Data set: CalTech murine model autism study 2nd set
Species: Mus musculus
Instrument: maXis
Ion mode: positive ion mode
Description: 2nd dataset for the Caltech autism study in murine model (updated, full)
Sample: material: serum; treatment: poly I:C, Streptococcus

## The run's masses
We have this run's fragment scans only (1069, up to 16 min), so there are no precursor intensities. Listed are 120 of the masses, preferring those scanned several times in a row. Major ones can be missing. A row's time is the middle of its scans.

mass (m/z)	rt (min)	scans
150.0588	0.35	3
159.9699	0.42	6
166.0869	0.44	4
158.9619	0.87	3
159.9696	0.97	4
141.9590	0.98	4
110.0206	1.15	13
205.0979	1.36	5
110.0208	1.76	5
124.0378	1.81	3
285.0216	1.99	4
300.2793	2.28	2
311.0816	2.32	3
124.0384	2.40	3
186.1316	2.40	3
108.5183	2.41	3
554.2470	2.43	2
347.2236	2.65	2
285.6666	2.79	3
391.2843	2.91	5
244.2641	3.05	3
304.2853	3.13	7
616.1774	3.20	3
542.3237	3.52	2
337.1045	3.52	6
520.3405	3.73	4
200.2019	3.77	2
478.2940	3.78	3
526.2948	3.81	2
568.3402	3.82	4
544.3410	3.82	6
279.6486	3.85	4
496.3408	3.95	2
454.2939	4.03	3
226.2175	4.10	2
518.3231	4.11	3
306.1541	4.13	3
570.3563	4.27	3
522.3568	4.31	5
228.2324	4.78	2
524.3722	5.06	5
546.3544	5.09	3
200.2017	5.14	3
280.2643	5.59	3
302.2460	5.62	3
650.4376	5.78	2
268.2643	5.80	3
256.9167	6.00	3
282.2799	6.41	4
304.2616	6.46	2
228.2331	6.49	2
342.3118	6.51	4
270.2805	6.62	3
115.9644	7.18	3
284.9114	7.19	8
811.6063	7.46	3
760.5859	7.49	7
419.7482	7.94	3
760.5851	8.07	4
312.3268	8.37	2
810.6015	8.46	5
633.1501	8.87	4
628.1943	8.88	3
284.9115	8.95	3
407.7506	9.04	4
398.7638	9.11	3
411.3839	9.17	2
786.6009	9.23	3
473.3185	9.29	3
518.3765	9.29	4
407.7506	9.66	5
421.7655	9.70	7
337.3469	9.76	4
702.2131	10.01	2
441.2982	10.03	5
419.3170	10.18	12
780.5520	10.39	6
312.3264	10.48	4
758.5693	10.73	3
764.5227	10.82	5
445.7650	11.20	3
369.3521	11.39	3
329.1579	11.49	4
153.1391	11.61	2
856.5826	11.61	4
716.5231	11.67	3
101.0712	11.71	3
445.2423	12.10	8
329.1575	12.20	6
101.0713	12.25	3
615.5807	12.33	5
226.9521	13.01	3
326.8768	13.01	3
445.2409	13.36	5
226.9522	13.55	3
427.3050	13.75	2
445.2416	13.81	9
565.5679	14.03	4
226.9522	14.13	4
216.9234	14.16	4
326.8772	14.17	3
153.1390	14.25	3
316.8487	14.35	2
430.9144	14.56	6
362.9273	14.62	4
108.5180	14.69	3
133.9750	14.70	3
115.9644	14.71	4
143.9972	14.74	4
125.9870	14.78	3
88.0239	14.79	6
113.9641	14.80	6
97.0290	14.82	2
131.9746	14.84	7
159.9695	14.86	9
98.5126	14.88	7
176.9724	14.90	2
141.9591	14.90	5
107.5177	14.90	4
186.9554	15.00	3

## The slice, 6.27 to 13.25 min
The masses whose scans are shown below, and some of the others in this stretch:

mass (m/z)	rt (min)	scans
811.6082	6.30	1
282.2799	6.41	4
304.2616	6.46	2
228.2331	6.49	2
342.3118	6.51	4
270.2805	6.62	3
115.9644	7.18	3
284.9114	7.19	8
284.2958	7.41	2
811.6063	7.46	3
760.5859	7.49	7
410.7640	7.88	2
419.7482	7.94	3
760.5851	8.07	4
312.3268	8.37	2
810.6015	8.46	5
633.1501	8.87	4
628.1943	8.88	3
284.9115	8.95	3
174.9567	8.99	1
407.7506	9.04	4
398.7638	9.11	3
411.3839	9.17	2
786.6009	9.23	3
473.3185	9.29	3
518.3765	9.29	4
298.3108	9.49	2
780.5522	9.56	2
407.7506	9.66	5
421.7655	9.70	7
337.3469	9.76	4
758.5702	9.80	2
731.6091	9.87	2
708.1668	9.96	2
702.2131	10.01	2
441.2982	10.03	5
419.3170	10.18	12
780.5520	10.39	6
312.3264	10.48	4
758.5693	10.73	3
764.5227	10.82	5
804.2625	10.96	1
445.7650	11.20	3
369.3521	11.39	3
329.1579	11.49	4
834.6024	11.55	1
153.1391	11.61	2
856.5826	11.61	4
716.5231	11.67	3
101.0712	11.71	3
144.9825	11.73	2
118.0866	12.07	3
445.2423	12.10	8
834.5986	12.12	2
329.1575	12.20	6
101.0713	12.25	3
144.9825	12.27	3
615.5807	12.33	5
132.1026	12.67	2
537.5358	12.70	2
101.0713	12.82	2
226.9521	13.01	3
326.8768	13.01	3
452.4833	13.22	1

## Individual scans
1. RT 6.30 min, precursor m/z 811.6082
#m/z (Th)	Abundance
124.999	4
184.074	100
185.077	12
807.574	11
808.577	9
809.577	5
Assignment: A weak lead: PC 38:4, C46H84NO8P, [M+H]+. The selected precursor is its M+1 isotope peak. Estimated probability 0.69.

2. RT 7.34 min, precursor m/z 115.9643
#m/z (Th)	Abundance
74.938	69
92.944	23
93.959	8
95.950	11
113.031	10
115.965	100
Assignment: Reads as inorganic or metal-containing ion. A better scan would help confirm this. Estimated probability 0.64.

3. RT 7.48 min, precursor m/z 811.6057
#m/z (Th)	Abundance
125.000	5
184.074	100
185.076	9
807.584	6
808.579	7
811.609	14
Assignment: Likely the lipid PC 38:4 (C46H84NO8P, [M+H]+). The selected precursor is its M+1 isotope peak. Estimated probability 0.86.

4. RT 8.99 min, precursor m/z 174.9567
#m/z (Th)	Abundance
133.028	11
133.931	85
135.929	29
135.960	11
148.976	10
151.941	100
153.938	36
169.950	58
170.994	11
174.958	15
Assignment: Reads as inorganic or metal-containing ion. Estimated probability 0.80.

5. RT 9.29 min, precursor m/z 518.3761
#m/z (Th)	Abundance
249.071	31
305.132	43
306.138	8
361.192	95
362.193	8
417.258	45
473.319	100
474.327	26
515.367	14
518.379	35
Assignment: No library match. Formula: undetermined. Mass differences fit C2H7N to 473.319.

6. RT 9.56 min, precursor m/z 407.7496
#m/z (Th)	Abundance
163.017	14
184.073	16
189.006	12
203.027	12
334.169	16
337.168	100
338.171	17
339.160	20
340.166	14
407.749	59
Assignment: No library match. Formula: undetermined.

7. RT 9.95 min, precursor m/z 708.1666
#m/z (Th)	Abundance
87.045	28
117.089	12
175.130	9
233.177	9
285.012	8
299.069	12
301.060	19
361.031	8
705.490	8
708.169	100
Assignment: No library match. Formula: undetermined.

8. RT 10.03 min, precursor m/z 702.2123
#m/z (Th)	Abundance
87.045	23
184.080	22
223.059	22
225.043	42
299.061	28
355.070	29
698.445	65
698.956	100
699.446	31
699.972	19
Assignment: Reads as siloxane background ion. A better scan would help confirm this. Estimated probability 0.93.

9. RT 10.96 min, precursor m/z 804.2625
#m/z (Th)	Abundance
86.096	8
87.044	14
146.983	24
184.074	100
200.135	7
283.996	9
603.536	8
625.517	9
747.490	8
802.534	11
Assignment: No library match. Formula: undetermined.

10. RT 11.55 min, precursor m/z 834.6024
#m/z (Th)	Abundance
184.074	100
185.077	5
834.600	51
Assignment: Lipid PC 40:6 (C48H84NO8P, [M+H]+); chains and positions are not fixed. Estimated probability 0.98.
Peak formulas, by exact mass:
- 184.074 C5H15NO4P+
- 834.600 precursor

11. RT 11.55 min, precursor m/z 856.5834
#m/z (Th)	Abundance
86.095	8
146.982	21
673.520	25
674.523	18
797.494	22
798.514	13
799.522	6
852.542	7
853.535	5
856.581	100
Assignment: Appears at about the same time as scan 10, and the two masses fit one molecule, C48H84NO8P, as [M+H]+ there and [M+Na]+ here. Likely the lipid PC 40:6 (C48H84NO8P, [M+Na]+). Estimated probability 0.74.
Peak formulas, by exact mass:
- 146.982 C2H5NaO4P+
- 674.523 C39H74NNaO4P+ loss of C9H10O4
- 798.514 C45H76NaO8P+•
- 799.522 C45H77NaO8P+ loss of C3H7N
- 856.581 precursor

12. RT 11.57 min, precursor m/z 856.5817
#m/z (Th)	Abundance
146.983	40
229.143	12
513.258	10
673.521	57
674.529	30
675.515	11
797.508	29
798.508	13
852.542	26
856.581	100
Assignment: Appears at about the same time as scan 10, and the two masses fit one molecule, C48H84NO8P, as [M+H]+ there and [M+Na]+ here. That would make the ion C48H84NNaO8P+.
Peak formulas, by exact mass:
- 797.508 C45H75NaO8P+ loss of C3H9N
- 798.508 C44H74NNaO8P+ loss of C4H10
- 856.581 precursor

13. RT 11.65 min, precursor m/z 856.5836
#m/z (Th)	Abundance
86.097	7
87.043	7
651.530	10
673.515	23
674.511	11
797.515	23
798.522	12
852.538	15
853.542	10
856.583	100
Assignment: Elutes with scan 10, and the two masses fit one molecule, C48H84NO8P, as [M+H]+ there and [M+Na]+ here. So this ion is probably C48H84NNaO8P+.
Peak formulas, by exact mass:
- 86.097 C5H12N+
- 87.043 C4H7O2+
- 797.515 C45H75NaO8P+ loss of C3H9N
- 798.522 C45H76NaO8P+•
- 856.583 precursor

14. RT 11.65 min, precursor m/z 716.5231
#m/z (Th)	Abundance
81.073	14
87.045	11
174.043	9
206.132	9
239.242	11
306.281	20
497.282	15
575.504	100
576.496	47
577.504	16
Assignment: Best ion formula, uncertain: C39H75NO8P+. Estimated probability 0.80.
Peak formulas, by exact mass:
- 87.045 C4H7O2+
- 306.281 C20H36NO+
- 575.504 C37H67O4+ loss of C2H8NO4P

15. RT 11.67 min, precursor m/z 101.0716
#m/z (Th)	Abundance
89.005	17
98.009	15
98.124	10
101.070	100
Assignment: Best ion formula, uncertain: C4H9N2O+. A better scan would help confirm this.

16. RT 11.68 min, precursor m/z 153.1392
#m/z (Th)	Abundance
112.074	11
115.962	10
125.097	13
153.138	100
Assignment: Best ion formula, uncertain: C9H17N2+.

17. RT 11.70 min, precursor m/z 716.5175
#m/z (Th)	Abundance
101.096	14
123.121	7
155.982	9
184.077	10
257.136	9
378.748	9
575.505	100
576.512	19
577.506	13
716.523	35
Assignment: Best ion formula, uncertain: C39H75NO8P+. A better scan would help confirm this. Estimated probability 0.80.
Peak formulas, by exact mass:
- 101.096 C6H13O+
- 184.077 C12H10NO+
- 575.505 C37H67O4+ loss of C2H8NO4P
- 576.512 C33H71NO4P+ loss of C6H4O4
- 716.523 precursor

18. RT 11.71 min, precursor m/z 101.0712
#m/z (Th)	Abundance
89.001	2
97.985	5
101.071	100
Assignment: Best ion formula, uncertain: C4H9N2O+. A better scan would help confirm this.

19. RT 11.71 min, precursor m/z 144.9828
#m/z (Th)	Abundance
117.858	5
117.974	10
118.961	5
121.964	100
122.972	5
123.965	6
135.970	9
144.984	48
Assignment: Reads as inorganic or metal-containing ion. Estimated probability 0.80.

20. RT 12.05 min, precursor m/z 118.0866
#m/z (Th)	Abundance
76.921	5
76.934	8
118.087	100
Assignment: Best ion formula, uncertain: C5H12NO2+. A better scan would help confirm this.

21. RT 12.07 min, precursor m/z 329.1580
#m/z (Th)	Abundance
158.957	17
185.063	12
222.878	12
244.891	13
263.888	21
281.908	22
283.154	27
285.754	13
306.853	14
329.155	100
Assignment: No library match. Formula: undetermined. Mass differences fit CH2O2 to 283.154.

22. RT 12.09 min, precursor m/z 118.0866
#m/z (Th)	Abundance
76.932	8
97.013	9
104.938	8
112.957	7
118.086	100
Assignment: Best ion formula, uncertain: C5H12NO2+. A better scan would help confirm this.

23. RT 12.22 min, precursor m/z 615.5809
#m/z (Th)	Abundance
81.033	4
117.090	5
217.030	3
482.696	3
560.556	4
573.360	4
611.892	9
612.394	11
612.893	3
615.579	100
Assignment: The ion is C38H76N2NaO2+. This ion alone may not settle the call.

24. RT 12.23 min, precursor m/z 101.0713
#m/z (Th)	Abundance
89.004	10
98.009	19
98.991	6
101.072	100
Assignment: Best ion formula, uncertain: C4H9N2O+. A better scan would help confirm this.

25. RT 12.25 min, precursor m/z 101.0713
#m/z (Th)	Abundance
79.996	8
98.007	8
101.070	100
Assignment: Best ion formula, uncertain: C4H9N2O+. A better scan would help confirm this.

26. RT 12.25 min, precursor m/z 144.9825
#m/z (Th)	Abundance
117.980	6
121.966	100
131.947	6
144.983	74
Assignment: Reads as inorganic or metal-containing ion. A better scan would help confirm this. Estimated probability 0.74.

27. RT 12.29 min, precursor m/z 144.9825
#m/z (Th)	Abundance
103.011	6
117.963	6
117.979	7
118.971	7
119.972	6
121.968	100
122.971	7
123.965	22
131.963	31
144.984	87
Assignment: Reads as inorganic or metal-containing ion. Estimated probability 0.80.

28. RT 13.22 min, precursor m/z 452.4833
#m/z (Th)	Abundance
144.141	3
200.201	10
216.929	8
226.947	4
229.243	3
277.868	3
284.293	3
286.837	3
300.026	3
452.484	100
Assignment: Best ion formula, uncertain: C30H62NO+.

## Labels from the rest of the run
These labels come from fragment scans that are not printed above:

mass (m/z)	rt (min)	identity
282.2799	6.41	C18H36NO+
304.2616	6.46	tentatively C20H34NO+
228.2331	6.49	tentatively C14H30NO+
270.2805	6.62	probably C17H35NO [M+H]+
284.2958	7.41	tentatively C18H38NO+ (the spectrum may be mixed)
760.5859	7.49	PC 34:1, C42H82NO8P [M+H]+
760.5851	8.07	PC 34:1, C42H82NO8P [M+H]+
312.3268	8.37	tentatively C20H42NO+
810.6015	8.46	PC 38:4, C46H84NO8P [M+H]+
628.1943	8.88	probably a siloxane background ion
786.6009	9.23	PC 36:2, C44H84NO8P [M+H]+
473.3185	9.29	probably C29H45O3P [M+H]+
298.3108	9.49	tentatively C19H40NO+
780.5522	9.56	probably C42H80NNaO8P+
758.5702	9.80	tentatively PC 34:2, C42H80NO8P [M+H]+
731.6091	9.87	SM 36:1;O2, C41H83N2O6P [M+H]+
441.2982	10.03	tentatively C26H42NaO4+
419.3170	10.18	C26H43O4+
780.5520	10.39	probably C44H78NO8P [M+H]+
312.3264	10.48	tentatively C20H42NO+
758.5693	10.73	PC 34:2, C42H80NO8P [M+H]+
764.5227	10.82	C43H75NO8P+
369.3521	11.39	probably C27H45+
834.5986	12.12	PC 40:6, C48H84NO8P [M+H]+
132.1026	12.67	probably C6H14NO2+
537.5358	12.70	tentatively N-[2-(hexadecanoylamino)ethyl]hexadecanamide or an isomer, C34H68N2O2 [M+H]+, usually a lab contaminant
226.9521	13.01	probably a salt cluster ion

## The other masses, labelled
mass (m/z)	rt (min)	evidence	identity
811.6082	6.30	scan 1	perhaps an isotope peak of C46H85NO8P+
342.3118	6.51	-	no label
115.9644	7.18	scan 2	probably an inorganic or metal-containing ion
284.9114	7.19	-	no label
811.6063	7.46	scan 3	perhaps an isotope peak of C46H85NO8P+
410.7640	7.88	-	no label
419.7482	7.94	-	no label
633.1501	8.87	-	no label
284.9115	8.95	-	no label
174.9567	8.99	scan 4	probably an inorganic or metal-containing ion
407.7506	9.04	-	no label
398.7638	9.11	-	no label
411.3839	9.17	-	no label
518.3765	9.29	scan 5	no label
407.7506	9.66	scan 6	no label
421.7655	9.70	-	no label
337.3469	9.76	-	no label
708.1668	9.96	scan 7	no label
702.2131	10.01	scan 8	probably a siloxane background ion
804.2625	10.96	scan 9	no label
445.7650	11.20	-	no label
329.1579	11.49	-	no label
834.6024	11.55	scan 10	PC 40:6, C48H84NO8P [M+H]+
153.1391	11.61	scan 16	tentatively C9H17N2+
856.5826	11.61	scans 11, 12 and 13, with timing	probably [M+Na]+ of the molecule that gives 834.6024 (PC 40:6)
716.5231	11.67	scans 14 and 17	tentatively C39H75NO8P+
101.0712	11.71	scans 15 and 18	tentatively C4H9N2O+
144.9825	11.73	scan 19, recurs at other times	probably an inorganic or metal-containing ion (perhaps background, or a peak's tail)
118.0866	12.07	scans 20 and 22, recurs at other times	tentatively C5H12NO2+ (perhaps background, or a peak's tail)
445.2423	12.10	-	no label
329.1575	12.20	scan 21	no label
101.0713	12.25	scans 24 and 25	tentatively C4H9N2O+
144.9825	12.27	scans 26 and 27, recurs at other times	probably an inorganic or metal-containing ion (perhaps background, or a peak's tail)
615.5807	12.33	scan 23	probably C38H76N2NaO2+
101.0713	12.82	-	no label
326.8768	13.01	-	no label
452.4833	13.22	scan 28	tentatively C30H62NO+

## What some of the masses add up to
- At 11.55 min, 2 masses probably come from one molecule, PC 40:6 (C48H84NO8P): 834.6024 [M+H]+ and 856.5826 [M+Na]+.